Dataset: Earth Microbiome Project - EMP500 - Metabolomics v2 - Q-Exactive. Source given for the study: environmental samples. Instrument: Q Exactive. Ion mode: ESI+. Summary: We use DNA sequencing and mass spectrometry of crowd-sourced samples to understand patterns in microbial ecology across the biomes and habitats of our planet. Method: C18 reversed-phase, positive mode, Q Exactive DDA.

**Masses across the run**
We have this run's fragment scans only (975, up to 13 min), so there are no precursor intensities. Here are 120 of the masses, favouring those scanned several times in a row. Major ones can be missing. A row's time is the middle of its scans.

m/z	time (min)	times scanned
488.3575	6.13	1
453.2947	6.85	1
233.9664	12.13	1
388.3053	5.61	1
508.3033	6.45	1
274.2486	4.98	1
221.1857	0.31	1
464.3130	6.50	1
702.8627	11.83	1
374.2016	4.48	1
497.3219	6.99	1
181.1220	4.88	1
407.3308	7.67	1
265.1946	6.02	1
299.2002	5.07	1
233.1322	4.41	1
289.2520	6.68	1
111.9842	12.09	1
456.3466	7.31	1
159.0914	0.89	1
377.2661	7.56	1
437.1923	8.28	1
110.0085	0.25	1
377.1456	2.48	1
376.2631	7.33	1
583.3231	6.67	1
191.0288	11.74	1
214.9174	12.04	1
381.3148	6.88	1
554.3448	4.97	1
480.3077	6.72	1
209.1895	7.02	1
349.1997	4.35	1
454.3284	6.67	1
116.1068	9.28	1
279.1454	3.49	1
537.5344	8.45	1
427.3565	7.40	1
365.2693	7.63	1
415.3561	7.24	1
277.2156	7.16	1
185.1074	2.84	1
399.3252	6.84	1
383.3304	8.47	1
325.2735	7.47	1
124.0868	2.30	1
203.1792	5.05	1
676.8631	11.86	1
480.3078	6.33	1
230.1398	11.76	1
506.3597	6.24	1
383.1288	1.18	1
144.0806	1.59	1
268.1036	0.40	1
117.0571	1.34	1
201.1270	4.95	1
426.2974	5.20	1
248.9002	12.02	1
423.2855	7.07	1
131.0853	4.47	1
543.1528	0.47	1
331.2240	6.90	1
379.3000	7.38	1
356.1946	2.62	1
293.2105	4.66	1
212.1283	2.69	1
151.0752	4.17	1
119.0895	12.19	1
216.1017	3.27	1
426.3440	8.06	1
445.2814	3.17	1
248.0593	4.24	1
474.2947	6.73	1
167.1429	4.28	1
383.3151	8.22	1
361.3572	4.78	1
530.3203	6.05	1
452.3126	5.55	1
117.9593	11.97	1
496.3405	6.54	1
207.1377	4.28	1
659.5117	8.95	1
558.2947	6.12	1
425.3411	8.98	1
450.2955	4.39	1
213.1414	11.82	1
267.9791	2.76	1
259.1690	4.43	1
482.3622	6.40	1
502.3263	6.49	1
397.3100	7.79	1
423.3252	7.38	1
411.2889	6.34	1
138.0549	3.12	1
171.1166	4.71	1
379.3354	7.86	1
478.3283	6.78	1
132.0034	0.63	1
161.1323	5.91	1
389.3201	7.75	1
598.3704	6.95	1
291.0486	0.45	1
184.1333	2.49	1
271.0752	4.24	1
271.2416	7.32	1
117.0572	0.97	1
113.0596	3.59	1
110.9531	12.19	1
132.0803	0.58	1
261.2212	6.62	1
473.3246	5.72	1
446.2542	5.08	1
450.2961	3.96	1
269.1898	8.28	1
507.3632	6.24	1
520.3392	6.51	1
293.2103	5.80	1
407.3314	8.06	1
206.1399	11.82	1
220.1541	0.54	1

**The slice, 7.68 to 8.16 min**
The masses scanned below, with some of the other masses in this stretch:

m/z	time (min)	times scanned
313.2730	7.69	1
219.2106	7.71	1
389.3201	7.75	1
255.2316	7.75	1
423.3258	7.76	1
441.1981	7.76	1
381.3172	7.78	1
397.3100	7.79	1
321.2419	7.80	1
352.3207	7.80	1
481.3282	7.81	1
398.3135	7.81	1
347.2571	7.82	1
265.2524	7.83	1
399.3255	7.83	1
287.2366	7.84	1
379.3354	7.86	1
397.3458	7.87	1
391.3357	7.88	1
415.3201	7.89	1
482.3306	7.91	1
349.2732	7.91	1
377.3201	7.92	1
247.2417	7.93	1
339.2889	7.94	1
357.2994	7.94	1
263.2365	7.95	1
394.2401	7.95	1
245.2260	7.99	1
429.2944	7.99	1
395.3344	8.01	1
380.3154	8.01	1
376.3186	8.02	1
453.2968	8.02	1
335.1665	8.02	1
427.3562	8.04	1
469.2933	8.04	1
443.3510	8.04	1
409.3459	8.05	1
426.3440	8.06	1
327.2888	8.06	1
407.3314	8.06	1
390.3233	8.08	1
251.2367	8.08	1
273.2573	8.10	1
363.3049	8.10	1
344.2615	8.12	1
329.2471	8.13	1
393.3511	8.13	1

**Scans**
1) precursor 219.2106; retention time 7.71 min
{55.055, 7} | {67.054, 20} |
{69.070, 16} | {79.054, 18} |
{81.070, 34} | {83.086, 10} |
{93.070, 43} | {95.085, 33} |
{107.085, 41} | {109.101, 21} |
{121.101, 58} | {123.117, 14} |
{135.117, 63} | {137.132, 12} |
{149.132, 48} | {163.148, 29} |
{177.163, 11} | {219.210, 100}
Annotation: Ion formula C16H27+; adduct and structure open. (p = 1.00).
Assigned peaks:
  55.055 = C4H7+ (loss of C12H20)
  67.054 = C5H7+ (loss of C11H20)
  69.070 = C5H9+ (loss of C11H18)
  79.054 = C6H7+ (loss of C10H20)
  81.070 = C6H9+ (loss of C10H18)
  83.086 = C6H11+ (loss of C10H16)
  93.070 = C7H9+ (loss of C9H18)
  95.085 = C7H11+ (loss of C9H16)
  107.085 = C8H11+ (loss of C8H16)
  109.101 = C8H13+ (loss of C8H14)
  121.101 = C9H13+ (loss of C7H14)
  123.117 = C9H15+ (loss of C7H12)
  135.117 = C10H15+ (loss of C6H12)
  137.132 = C10H17+ (loss of C6H10)
  149.132 = C11H17+ (loss of C5H10)
  163.148 = C12H19+ (loss of C4H8)
  177.163 = C13H21+ (loss of C3H6)
  219.210 = C16H27+ (precursor)

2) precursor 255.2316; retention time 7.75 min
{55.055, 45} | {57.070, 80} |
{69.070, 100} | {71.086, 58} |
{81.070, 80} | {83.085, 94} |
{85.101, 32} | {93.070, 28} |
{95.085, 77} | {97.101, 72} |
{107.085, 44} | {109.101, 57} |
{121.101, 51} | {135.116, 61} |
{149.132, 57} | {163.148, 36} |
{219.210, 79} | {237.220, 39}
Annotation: Ion formula C16H31O2+; adduct and structure open. (p = 1.00). Class: Fatty Acyls.
Assigned peaks:
  55.055 = C4H7+
  57.070 = C4H9+ (loss of C12H22O2)
  69.070 = C5H9+ (loss of C11H22O2)
  71.086 = C5H11+ (loss of C11H20O2)
  81.070 = C6H9+ (loss of C10H22O2)
  83.085 = C6H11+ (loss of C10H20O2)
  85.101 = C6H13+ (loss of C10H18O2)
  93.070 = C7H9+
  95.085 = C7H11+ (loss of C9H20O2)
  97.101 = C7H13+ (loss of C9H18O2)
  107.085 = C8H11+
  109.101 = C8H13+ (loss of C8H18O2)
  121.101 = C9H13+
  135.116 = C10H15+
  219.210 = C16H27+ (loss of 2 H2O)

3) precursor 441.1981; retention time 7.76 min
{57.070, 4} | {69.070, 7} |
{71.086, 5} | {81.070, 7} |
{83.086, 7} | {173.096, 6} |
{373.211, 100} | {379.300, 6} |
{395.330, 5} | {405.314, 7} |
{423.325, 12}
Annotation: Fragments with one fitting formula: 83.086 C6H11+, 81.070 C6H9+, 69.070 C5H9+.

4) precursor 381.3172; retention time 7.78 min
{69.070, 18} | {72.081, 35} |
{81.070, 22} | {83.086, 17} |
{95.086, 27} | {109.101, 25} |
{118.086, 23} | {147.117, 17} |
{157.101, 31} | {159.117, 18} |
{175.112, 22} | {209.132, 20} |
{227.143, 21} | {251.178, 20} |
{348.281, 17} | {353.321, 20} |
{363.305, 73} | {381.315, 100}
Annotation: Fragments with one fitting formula: 159.117 C12H15+, 157.101 C12H13+, 147.117 C11H15+, 118.086 C5H12NO2+, 109.101 C8H13+, 95.086 C7H11+, 83.086 C6H11+, 81.070 C6H9+, 72.081 C4H10N+, 69.070 C5H9+.

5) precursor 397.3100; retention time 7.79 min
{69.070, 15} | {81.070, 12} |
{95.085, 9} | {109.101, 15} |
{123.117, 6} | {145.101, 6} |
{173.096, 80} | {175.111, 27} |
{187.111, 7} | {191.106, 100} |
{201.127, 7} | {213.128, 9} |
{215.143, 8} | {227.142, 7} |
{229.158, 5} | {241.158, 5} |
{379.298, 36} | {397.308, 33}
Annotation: Ion C27H41O2+, likely [M+H]+ of C27H40O2; structure open. (p = 0.83). Class: Steroids and steroid derivatives.
Possible structures for C27H40O2 [M+H]+ (probability):
  CC(C)=CCCC(C)C1CCC2C3=C(CCC21C)C1(C)CCC(O)CC1=CC3=O (in silico): 0.13
  none of these: 0.87
Assigned peaks:
  69.070 = C5H9+
  81.070 = C6H9+
  95.085 = C7H11+
  109.101 = C8H13+
  123.117 = C9H15+
  145.101 = C11H13+
  173.096 = C12H13O+
  175.111 = C12H15O+
  187.111 = C13H15O+
  191.106 = C12H15O2+
  201.127 = C14H17O+ (loss of C13H24O)
  213.128 = C15H17O+ (loss of C12H24O)
  215.143 = C15H19O+ (loss of C12H22O)
  227.142 = C16H19O+ (loss of C11H22O)
  229.158 = C16H21O+ (loss of C11H20O)
  241.158 = C17H21O+ (loss of C10H20O)
  379.298 = C27H39O+ (loss of H2O)
  397.308 = C27H41O2+ (precursor)

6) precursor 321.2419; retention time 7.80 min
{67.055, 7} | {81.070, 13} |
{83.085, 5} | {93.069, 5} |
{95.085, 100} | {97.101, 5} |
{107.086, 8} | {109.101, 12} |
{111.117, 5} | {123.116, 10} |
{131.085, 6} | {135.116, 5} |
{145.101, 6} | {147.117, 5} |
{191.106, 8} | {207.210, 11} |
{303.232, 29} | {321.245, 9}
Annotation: Ion formula C20H33O3+; adduct and structure open. (p = 0.99).
Possible structures for C20H32O3 [M+H]+ (probability):
  CC(C)CCCC(C)C1CCC2C3=CC(=O)OC3(O)CCC21C (in silico): 0.07
  CCC(C)CC(C)CC(C)C=C(C)c1oc(=O)c(C)c(O)c1C: 0.03
  none of these: 0.90
Assigned peaks:
  67.055 = C5H7+
  81.070 = C6H9+
  83.085 = C6H11+
  93.069 = C7H9+
  95.085 = C7H11+
  97.101 = C7H13+
  107.086 = C8H11+
  109.101 = C8H13+
  111.117 = C8H15+
  123.116 = C9H15+ (loss of C11H18O3)
  131.085 = C10H11+ (loss of C10H22O3)
  135.116 = C10H15+ (loss of C10H18O3)
  145.101 = C11H13+ (loss of C9H20O3)
  147.117 = C11H15+ (loss of C9H18O3)
  191.106 = C12H15O2+ (loss of C8H18O)
  207.210 = C15H27+ (loss of C5H6O3)
  303.232 = C20H31O2+ (loss of H2O)
  321.245 = C20H33O3+ (precursor)

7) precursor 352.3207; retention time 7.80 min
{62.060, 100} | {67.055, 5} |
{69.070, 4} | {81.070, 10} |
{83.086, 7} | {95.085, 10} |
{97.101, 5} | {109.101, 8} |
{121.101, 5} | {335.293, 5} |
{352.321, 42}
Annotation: Lipid: NAE 20:2 (C22H41NO2, [M+H]+). The chain is known only by its carbons and double bonds.
Assigned peaks:
  62.060 = C2H8NO+
  67.055 = C5H7+
  69.070 = C5H9+
  81.070 = C6H9+
  83.086 = C6H11+
  95.085 = C7H11+
  97.101 = C7H13+
  109.101 = C8H13+
  121.101 = C9H13+
  335.293 = C22H39O2+ (loss of NH3)
  352.321 = C22H42NO2+ (precursor)

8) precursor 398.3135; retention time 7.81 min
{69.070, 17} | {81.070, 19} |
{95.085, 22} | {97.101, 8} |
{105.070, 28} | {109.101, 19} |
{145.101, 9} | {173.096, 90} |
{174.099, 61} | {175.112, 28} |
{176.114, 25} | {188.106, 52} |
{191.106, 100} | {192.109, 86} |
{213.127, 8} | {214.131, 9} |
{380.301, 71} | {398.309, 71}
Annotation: Fragments with one fitting formula: 145.101 C11H13+, 109.101 C8H13+, 105.070 C8H9+, 97.101 C7H13+, 95.085 C7H11+, 81.070 C6H9+, 69.070 C5H9+.

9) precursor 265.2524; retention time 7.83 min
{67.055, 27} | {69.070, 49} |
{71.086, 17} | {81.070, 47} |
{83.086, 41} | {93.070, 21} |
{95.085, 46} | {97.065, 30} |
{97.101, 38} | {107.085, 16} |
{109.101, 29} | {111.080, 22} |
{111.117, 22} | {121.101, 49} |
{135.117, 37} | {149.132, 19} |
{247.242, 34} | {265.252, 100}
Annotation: Ion formula C18H33O+; adduct and structure open. (p = 1.00). Class: Fatty Acyls.
Assigned peaks:
  67.055 = C5H7+ (loss of C13H26O)
  69.070 = C5H9+ (loss of C13H24O)
  71.086 = C5H11+ (loss of C13H22O)
  81.070 = C6H9+ (loss of C12H24O)
  83.086 = C6H11+ (loss of C12H22O)
  93.070 = C7H9+ (loss of C11H24O)
  95.085 = C7H11+ (loss of C11H22O)
  97.065 = C6H9O+ (loss of C12H24)
  97.101 = C7H13+ (loss of C11H20O)
  107.085 = C8H11+ (loss of C10H22O)
  109.101 = C8H13+ (loss of C10H20O)
  111.080 = C7H11O+ (loss of C11H22)
  111.117 = C8H15+ (loss of C10H18O)
  121.101 = C9H13+ (loss of C9H20O)
  135.117 = C10H15+ (loss of C8H18O)
  149.132 = C11H17+ (loss of C7H16O)
  247.242 = C18H31+ (loss of H2O)
  265.252 = C18H33O+ (precursor)

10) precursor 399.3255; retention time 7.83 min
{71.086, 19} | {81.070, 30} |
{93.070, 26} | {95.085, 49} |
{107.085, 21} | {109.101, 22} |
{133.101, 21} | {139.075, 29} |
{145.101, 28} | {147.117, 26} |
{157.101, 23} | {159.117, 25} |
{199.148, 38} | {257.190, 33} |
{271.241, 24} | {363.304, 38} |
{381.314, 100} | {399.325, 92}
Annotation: Ion formula C27H43O2+; adduct and structure open. (p = 1.00). Class: Steroids and steroid derivatives.
Possible structures (probability):
  Calcitriol, C=C1C(=CC=C2CCCC3(C)C2CCC3C(C)CCCC(C)(C)O)CC(O)CC1O as [M+H-H2O]+: 0.20
  CC(C)CCCC(C)C1CCC2C3CC(=O)C4(O)CC(O)CC(O)C4(C)C3CCC12C as [M+H-2H2O]+: 0.07
  CC1=C(C=CC2=CCCC3(C)C2CCC3C(C)CCCC(C)C)CC(O)CC1=O as [M+H]+: 0.06
  CC(C)CCCC(C)C1CCC2C3CC(=O)C4(O)CC(O)C(O)CC4(C)C3CCC12C as [M+H-2H2O]+: 0.04
  none of these: 0.63
Assigned peaks:
  71.086 = C5H11+
  81.070 = C6H9+
  93.070 = C7H9+
  95.085 = C7H11+
  107.085 = C8H11+
  109.101 = C8H13+
  133.101 = C10H13+
  139.075 = C8H11O2+
  145.101 = C11H13+
  147.117 = C11H15+
  157.101 = C12H13+
  159.117 = C12H15+
  199.148 = C15H19+
  257.190 = C18H25O+ (loss of C9H18O)
  271.241 = C20H31+ (loss of C7H12O2)
  363.304 = C27H39+ (loss of 2 H2O)
  381.314 = C27H41O+ (loss of H2O)
  399.325 = C27H43O2+ (precursor)

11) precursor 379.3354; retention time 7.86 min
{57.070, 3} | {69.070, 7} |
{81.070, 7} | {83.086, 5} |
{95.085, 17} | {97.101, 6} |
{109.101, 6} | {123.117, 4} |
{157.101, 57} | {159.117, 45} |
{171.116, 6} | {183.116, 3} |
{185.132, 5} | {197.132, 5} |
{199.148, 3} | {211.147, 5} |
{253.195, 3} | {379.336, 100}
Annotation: Ion formula C28H43+; adduct and structure open. (p = 0.93).
Assigned peaks:
  57.070 = C4H9+
  69.070 = C5H9+
  81.070 = C6H9+
  83.086 = C6H11+
  95.085 = C7H11+
  97.101 = C7H13+
  109.101 = C8H13+
  123.117 = C9H15+
  157.101 = C12H13+
  159.117 = C12H15+
  171.116 = C13H15+
  183.116 = C14H15+ (loss of C14H28)
  185.132 = C14H17+ (loss of C14H26)
  197.132 = C15H17+ (loss of C13H26)
  199.148 = C15H19+ (loss of C13H24)
  211.147 = C16H19+ (loss of C12H24)
  253.195 = C19H25+ (loss of C9H18)
  379.336 = C28H43+ (precursor)

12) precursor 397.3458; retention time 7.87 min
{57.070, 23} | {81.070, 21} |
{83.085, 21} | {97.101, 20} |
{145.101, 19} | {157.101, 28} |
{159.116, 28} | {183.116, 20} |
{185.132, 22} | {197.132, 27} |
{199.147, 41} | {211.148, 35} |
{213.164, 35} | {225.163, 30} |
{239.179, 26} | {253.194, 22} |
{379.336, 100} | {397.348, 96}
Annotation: Ion formula C28H45O+; adduct and structure open. (p = 1.00). Class: Steroids and steroid derivatives.
Assigned peaks:
  57.070 = C4H9+
  81.070 = C6H9+
  83.085 = C6H11+
  97.101 = C7H13+
  145.101 = C11H13+
  157.101 = C12H13+
  159.116 = C12H15+
  183.116 = C14H15+
  185.132 = C14H17+
  197.132 = C15H17+
  199.147 = C15H19+ (loss of C13H26O)
  211.148 = C16H19+ (loss of C12H26O)
  213.164 = C16H21+ (loss of C12H24O)
  225.163 = C17H21+ (loss of C11H24O)
  239.179 = C18H23+ (loss of C10H22O)
  253.194 = C19H25+ (loss of C9H20O)
  379.336 = C28H43+ (loss of H2O)
  397.348 = C28H45O+ (precursor)

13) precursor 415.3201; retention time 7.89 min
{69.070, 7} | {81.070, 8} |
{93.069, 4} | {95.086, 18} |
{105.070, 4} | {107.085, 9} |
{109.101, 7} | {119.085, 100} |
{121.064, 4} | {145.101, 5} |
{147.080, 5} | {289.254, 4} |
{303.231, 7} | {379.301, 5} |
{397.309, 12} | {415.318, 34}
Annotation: Ion formula C27H43O3+; adduct and structure open. (p = 1.00).
Assigned peaks:
  69.070 = C5H9+
  81.070 = C6H9+
  93.069 = C7H9+
  95.086 = C7H11+
  105.070 = C8H9+
  107.085 = C8H11+
  109.101 = C8H13+
  119.085 = C9H11+
  121.064 = C8H9O+
  145.101 = C11H13+
  147.080 = C10H11O+
  303.231 = C20H31O2+ (loss of C7H12O)
  397.309 = C27H41O2+ (loss of H2O)
  415.318 = C27H43O3+ (precursor)

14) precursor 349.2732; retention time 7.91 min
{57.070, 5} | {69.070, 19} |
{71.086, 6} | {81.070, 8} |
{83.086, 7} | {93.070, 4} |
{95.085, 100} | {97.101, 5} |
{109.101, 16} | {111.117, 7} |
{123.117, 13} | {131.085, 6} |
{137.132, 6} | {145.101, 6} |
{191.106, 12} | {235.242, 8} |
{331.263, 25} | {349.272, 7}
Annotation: Ion formula C22H37O3+; adduct and structure open. (p = 0.99).
Assigned peaks:
  57.070 = C4H9+
  69.070 = C5H9+
  71.086 = C5H11+
  81.070 = C6H9+
  83.086 = C6H11+
  93.070 = C7H9+
  95.085 = C7H11+
  97.101 = C7H13+
  109.101 = C8H13+
  111.117 = C8H15+
  123.117 = C9H15+
  131.085 = C10H11+
  137.132 = C10H17+
  145.101 = C11H13+
  191.106 = C12H15O2+ (loss of C10H22O)
  235.242 = C17H31+ (loss of C5H6O3)
  331.263 = C22H35O2+ (loss of H2O)
  349.272 = C22H37O3+ (precursor)

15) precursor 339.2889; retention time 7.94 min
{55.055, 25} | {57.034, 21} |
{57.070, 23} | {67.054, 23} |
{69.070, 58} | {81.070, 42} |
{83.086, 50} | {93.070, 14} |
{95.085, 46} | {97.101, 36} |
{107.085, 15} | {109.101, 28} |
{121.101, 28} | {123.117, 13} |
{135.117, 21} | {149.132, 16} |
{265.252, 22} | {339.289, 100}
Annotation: Ion formula C21H39O3+; adduct and structure open. (p = 1.00). Class: Glycerolipids.
Assigned peaks:
  55.055 = C4H7+
  57.034 = C3H5O+
  57.070 = C4H9+
  67.054 = C5H7+
  69.070 = C5H9+
  81.070 = C6H9+
  83.086 = C6H11+
  93.070 = C7H9+
  95.085 = C7H11+
  97.101 = C7H13+
  107.085 = C8H11+
  109.101 = C8H13+
  121.101 = C9H13+
  123.117 = C9H15+
  135.117 = C10H15+
  149.132 = C11H17+ (loss of C10H22O3)
  265.252 = C18H33O+ (loss of C3H6O2)
  339.289 = C21H39O3+ (precursor)

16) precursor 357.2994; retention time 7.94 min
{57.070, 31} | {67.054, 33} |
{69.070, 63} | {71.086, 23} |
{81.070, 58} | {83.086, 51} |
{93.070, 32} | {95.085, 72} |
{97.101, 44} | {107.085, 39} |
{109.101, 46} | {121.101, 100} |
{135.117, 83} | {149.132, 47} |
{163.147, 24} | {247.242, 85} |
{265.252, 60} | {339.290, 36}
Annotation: Lipid MG 18:1 (C21H40O4, [M+H]+); chains and positions are not fixed. (p = 0.97).
Assigned peaks:
  57.070 = C4H9+
  67.054 = C5H7+
  69.070 = C5H9+
  71.086 = C5H11+
  81.070 = C6H9+
  83.086 = C6H11+
  93.070 = C7H9+
  95.085 = C7H11+
  97.101 = C7H13+
  107.085 = C8H11+
  109.101 = C8H13+
  121.101 = C9H13+
  135.117 = C10H15+
  149.132 = C11H17+
  163.147 = C12H19+
  247.242 = C18H31+
  265.252 = C18H33O+ (loss of C3H8O3)
  339.290 = C21H39O3+ (loss of H2O)

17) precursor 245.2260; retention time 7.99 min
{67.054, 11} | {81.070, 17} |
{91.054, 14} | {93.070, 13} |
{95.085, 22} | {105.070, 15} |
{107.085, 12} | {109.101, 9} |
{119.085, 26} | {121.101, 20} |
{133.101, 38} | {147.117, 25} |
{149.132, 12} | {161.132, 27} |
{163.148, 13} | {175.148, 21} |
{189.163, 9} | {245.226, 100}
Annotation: Ion formula C18H29+; adduct and structure open. (p = 1.00).
Assigned peaks:
  67.054 = C5H7+ (loss of C13H22)
  81.070 = C6H9+ (loss of C12H20)
  91.054 = C7H7+ (loss of C11H22)
  93.070 = C7H9+ (loss of C11H20)
  95.085 = C7H11+ (loss of C11H18)
  105.070 = C8H9+ (loss of C10H20)
  107.085 = C8H11+ (loss of C10H18)
  109.101 = C8H13+ (loss of C10H16)
  119.085 = C9H11+ (loss of C9H18)
  121.101 = C9H13+ (loss of C9H16)
  133.101 = C10H13+ (loss of C8H16)
  147.117 = C11H15+ (loss of C7H14)
  149.132 = C11H17+ (loss of C7H12)
  161.132 = C12H17+ (loss of C6H12)
  163.148 = C12H19+ (loss of C6H10)
  175.148 = C13H19+ (loss of C5H10)
  189.163 = C14H21+ (loss of C4H8)
  245.226 = C18H29+ (precursor)

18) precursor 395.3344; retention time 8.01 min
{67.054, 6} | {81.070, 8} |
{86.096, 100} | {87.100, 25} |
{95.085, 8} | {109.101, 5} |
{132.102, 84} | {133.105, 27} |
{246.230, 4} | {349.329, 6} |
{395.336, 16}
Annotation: Tentatively the lipid FA 18:2 amide of leucine (C24H43NO3, [M+H]+). The selected precursor is its M+1 isotope peak. (p = 0.61)

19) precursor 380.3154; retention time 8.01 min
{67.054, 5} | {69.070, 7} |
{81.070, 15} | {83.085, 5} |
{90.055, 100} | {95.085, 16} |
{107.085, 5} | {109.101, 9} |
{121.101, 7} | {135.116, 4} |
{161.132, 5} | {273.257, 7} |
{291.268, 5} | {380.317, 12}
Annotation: Ion C23H42NO3+, likely [M+H]+ of C23H41NO3; structure open. (p = 0.83). Class: Carboxylic acids and derivatives.
Assigned peaks:
  67.054 = C5H7+
  69.070 = C5H9+
  81.070 = C6H9+
  83.085 = C6H11+
  90.055 = C3H8NO2+
  95.085 = C7H11+
  107.085 = C8H11+
  109.101 = C8H13+
  121.101 = C9H13+
  135.116 = C10H15+
  161.132 = C12H17+
  273.257 = C20H33+ (loss of C3H9NO3)
  291.268 = C20H35O+ (loss of C3H7NO2)
  380.317 = C23H42NO3+ (precursor)

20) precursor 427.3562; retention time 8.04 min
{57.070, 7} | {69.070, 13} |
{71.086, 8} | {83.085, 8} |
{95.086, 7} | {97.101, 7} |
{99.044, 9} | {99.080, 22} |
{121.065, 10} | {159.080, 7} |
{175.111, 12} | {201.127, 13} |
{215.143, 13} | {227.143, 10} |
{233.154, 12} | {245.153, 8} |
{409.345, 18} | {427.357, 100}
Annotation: Ion formula C29H47O2+; adduct and structure open. (p = 0.99). Class: Steroids and steroid derivatives.
Assigned peaks:
  57.070 = C4H9+
  69.070 = C5H9+
  71.086 = C5H11+
  83.085 = C6H11+
  95.086 = C7H11+
  97.101 = C7H13+
  99.044 = C5H7O2+
  99.080 = C6H11O+
  121.065 = C8H9O+
  159.080 = C11H11O+
  175.111 = C12H15O+
  201.127 = C14H17O+
  215.143 = C15H19O+
  227.143 = C16H19O+
  233.154 = C15H21O2+ (loss of C14H26)
  245.153 = C16H21O2+ (loss of C13H26)
  409.345 = C29H45O+ (loss of H2O)
  427.357 = C29H47O2+ (precursor)

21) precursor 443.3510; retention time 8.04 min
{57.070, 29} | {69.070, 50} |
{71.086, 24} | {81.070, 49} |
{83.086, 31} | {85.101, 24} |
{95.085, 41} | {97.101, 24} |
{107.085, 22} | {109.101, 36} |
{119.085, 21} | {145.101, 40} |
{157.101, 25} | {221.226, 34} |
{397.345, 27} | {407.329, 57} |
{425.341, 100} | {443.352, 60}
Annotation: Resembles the [M+H-H2O]+ spectrum of cholestan-6-oxo-3,5-diol (LMST01010126) (CC(C)CCCC(C)C1CCC2C3CC(=O)C4(O)CC(O)CCC4(C)C3CCC12C, m/z 401.3414); the precursor differs by +C2H2O. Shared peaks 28, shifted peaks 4. That gives C29H47O3+. The scaffold is a hypothesis.
Assigned peaks:
  57.070 = C4H9+
  69.070 = C5H9+
  71.086 = C5H11+
  81.070 = C6H9+
  83.086 = C6H11+
  95.085 = C7H11+
  97.101 = C7H13+
  107.085 = C8H11+
  109.101 = C8H13+
  119.085 = C9H11+
  145.101 = C11H13+
  157.101 = C12H13+
  407.329 = C29H43O+ (loss of 2 H2O)
  425.341 = C29H45O2+ (loss of H2O)
  443.352 = C29H47O3+ (precursor)

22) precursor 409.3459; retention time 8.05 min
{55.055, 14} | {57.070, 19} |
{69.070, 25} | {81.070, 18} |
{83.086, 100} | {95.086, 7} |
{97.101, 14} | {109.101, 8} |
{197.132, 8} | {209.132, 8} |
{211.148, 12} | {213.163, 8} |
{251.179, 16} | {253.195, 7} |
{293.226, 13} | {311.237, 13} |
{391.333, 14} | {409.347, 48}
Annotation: Ion formula C29H45O+; adduct and structure open. (p = 0.99). Class: Steroids and steroid derivatives.
Assigned peaks:
  55.055 = C4H7+
  57.070 = C4H9+
  69.070 = C5H9+
  81.070 = C6H9+
  83.086 = C6H11+
  95.086 = C7H11+
  97.101 = C7H13+
  109.101 = C8H13+
  197.132 = C15H17+
  209.132 = C16H17+
  211.148 = C16H19+ (loss of C13H26O)
  213.163 = C16H21+ (loss of C13H24O)
  251.179 = C19H23+ (loss of C10H22O)
  253.195 = C19H25+ (loss of C10H20O)
  293.226 = C22H29+ (loss of C7H16O)
  311.237 = C22H31O+ (loss of C7H14)
  409.347 = C29H45O+ (precursor)

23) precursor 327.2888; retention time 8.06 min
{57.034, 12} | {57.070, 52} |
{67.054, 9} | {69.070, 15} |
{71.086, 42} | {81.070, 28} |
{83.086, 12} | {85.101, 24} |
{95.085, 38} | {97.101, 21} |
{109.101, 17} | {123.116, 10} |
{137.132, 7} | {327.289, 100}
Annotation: Ion formula C20H39O3+; adduct and structure open. (p = 1.00). Class: Glycerolipids.
Assigned peaks:
  57.034 = C3H5O+
  57.070 = C4H9+
  67.054 = C5H7+
  69.070 = C5H9+
  71.086 = C5H11+
  81.070 = C6H9+
  83.086 = C6H11+
  85.101 = C6H13+
  95.085 = C7H11+
  97.101 = C7H13+
  109.101 = C8H13+
  123.116 = C9H15+
  137.132 = C10H17+ (loss of C10H22O3)
  327.289 = C20H39O3+ (precursor)

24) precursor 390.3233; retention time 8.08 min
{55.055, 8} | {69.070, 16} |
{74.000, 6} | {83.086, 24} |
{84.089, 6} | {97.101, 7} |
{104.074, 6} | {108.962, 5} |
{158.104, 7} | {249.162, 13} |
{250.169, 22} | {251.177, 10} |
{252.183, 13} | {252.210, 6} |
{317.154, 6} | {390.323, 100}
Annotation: Fragments with one fitting formula: 97.101 C7H13+, 83.086 C6H11+, 69.070 C5H9+, 55.055 C4H7+.

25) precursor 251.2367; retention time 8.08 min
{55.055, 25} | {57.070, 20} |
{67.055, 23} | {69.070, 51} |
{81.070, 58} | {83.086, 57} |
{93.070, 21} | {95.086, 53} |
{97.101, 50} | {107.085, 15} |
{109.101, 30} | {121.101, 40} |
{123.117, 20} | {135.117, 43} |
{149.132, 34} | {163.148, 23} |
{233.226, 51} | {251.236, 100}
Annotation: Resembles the [M+H-H2O]+ spectrum of FA 18:1 (m/z 265.2526); the precursor differs by -CH2. (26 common, 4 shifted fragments) Ion formula C17H31O+.
Assigned peaks:
  55.055 = C4H7+ (loss of C13H24O)
  57.070 = C4H9+ (loss of C13H22O)
  67.055 = C5H7+ (loss of C12H24O)
  69.070 = C5H9+ (loss of C12H22O)
  81.070 = C6H9+ (loss of C11H22O)
  83.086 = C6H11+ (loss of C11H20O)
  93.070 = C7H9+ (loss of C10H22O)
  95.086 = C7H11+ (loss of C10H20O)
  97.101 = C7H13+ (loss of C10H18O)
  107.085 = C8H11+ (loss of C9H20O)
  109.101 = C8H13+ (loss of C9H18O)
  121.101 = C9H13+ (loss of C8H18O)
  123.117 = C9H15+ (loss of C8H16O)
  135.117 = C10H15+ (loss of C7H16O)
  149.132 = C11H17+ (loss of C6H14O)
  163.148 = C12H19+ (loss of C5H12O)
  233.226 = C17H29+ (loss of H2O)
  251.236 = C17H31O+ (precursor)

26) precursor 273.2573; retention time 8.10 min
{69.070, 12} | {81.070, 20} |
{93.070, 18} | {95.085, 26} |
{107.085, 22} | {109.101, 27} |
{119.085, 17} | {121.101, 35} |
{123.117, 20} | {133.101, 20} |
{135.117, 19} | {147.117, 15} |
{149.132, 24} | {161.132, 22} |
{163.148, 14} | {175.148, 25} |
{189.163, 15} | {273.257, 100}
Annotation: Ion formula C20H33+; adduct and structure open. (p = 1.00).
Assigned peaks:
  69.070 = C5H9+
  81.070 = C6H9+ (loss of C14H24)
  93.070 = C7H9+ (loss of C13H24)
  95.085 = C7H11+ (loss of C13H22)
  107.085 = C8H11+ (loss of C12H22)
  109.101 = C8H13+ (loss of C12H20)
  119.085 = C9H11+ (loss of C11H22)
  121.101 = C9H13+ (loss of C11H20)
  123.117 = C9H15+ (loss of C11H18)
  133.101 = C10H13+ (loss of C10H20)
  135.117 = C10H15+ (loss of C10H18)
  147.117 = C11H15+ (loss of C9H18)
  149.132 = C11H17+ (loss of C9H16)
  161.132 = C12H17+ (loss of C8H16)
  163.148 = C12H19+ (loss of C8H14)
  175.148 = C13H19+ (loss of C7H14)
  189.163 = C14H21+ (loss of C6H12)
  273.257 = C20H33+ (precursor)

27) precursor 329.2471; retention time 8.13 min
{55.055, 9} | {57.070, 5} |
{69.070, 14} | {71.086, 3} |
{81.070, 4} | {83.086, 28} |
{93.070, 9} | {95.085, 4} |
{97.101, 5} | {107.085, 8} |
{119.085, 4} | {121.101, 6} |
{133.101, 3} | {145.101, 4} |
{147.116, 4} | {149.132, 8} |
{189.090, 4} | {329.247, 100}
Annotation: Ion formula C22H33O2+; adduct and structure open. (p = 0.99).
Assigned peaks:
  55.055 = C4H7+
  57.070 = C4H9+
  69.070 = C5H9+
  71.086 = C5H11+
  81.070 = C6H9+
  83.086 = C6H11+
  93.070 = C7H9+
  95.085 = C7H11+
  97.101 = C7H13+
  107.085 = C8H11+
  119.085 = C9H11+
  121.101 = C9H13+
  133.101 = C10H13+ (loss of C12H20O2)
  145.101 = C11H13+ (loss of C11H20O2)
  147.116 = C11H15+ (loss of C11H18O2)
  149.132 = C11H17+ (loss of C11H16O2)
  189.090 = C12H13O2+ (loss of C10H20)
  329.247 = C22H33O2+ (precursor)

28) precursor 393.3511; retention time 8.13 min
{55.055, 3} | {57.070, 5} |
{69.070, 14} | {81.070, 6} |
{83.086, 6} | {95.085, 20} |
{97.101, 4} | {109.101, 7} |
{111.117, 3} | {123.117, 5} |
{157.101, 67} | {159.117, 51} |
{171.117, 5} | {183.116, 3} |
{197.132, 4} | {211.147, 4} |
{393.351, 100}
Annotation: Ion formula C29H45+; adduct and structure open. This ion alone may not settle the call. (p = 0.94).
Assigned peaks:
  55.055 = C4H7+
  57.070 = C4H9+
  69.070 = C5H9+
  81.070 = C6H9+
  83.086 = C6H11+
  95.085 = C7H11+
  97.101 = C7H13+
  109.101 = C8H13+
  111.117 = C8H15+
  123.117 = C9H15+
  157.101 = C12H13+
  159.117 = C12H15+
  171.117 = C13H15+
  183.116 = C14H15+
  197.132 = C15H17+ (loss of C14H28)
  211.147 = C16H19+ (loss of C13H26)
  393.351 = C29H45+ (precursor)

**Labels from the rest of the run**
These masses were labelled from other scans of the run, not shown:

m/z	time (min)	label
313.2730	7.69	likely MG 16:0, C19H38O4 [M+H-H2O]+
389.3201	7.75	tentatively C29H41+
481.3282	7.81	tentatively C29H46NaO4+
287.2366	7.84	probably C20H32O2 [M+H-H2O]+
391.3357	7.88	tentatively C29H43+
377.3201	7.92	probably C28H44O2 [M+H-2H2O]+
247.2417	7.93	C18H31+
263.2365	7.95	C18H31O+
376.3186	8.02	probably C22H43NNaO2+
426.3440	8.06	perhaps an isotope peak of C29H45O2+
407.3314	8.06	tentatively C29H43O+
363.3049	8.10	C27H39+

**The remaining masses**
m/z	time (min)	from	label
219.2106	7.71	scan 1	C16H27+
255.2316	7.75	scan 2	C16H31O2+
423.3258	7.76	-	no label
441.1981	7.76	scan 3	no label
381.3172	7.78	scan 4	no label
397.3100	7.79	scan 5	probably C27H40O2 [M+H]+
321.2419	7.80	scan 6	C20H33O3+
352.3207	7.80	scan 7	NAE 20:2, C22H41NO2 [M+H]+
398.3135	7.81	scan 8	no label
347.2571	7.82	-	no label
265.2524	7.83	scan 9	C18H33O+
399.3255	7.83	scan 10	C27H43O2+
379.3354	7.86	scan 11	C28H43+
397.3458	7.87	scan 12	C28H45O+
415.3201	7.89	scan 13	C27H43O3+
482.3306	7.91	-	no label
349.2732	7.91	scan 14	C22H37O3+
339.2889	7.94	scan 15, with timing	probably [M+H-H2O]+ of the molecule that gives 357.2994 (MG 18:1)
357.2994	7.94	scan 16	MG 18:1, C21H40O4 [M+H]+
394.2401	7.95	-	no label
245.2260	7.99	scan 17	C18H29+
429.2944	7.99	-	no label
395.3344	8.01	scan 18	perhaps an isotope peak of C24H44NO3+
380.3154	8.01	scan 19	probably C23H41NO3 [M+H]+
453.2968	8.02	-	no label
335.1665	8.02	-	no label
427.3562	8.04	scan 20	C29H47O2+
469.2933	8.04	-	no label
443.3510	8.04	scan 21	C29H47O3+
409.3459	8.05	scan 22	C29H45O+
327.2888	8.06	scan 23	C20H39O3+
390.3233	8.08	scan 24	no label
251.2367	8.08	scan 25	C17H31O+
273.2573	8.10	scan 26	C20H33+
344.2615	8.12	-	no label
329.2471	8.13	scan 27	C22H33O2+
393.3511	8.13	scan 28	probably C29H45+

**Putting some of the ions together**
- At 7.94 min, 2 masses probably come from one molecule, MG 18:1 (C21H40O4): 357.2994 [M+H]+ and 339.2889 [M+H-H2O]+.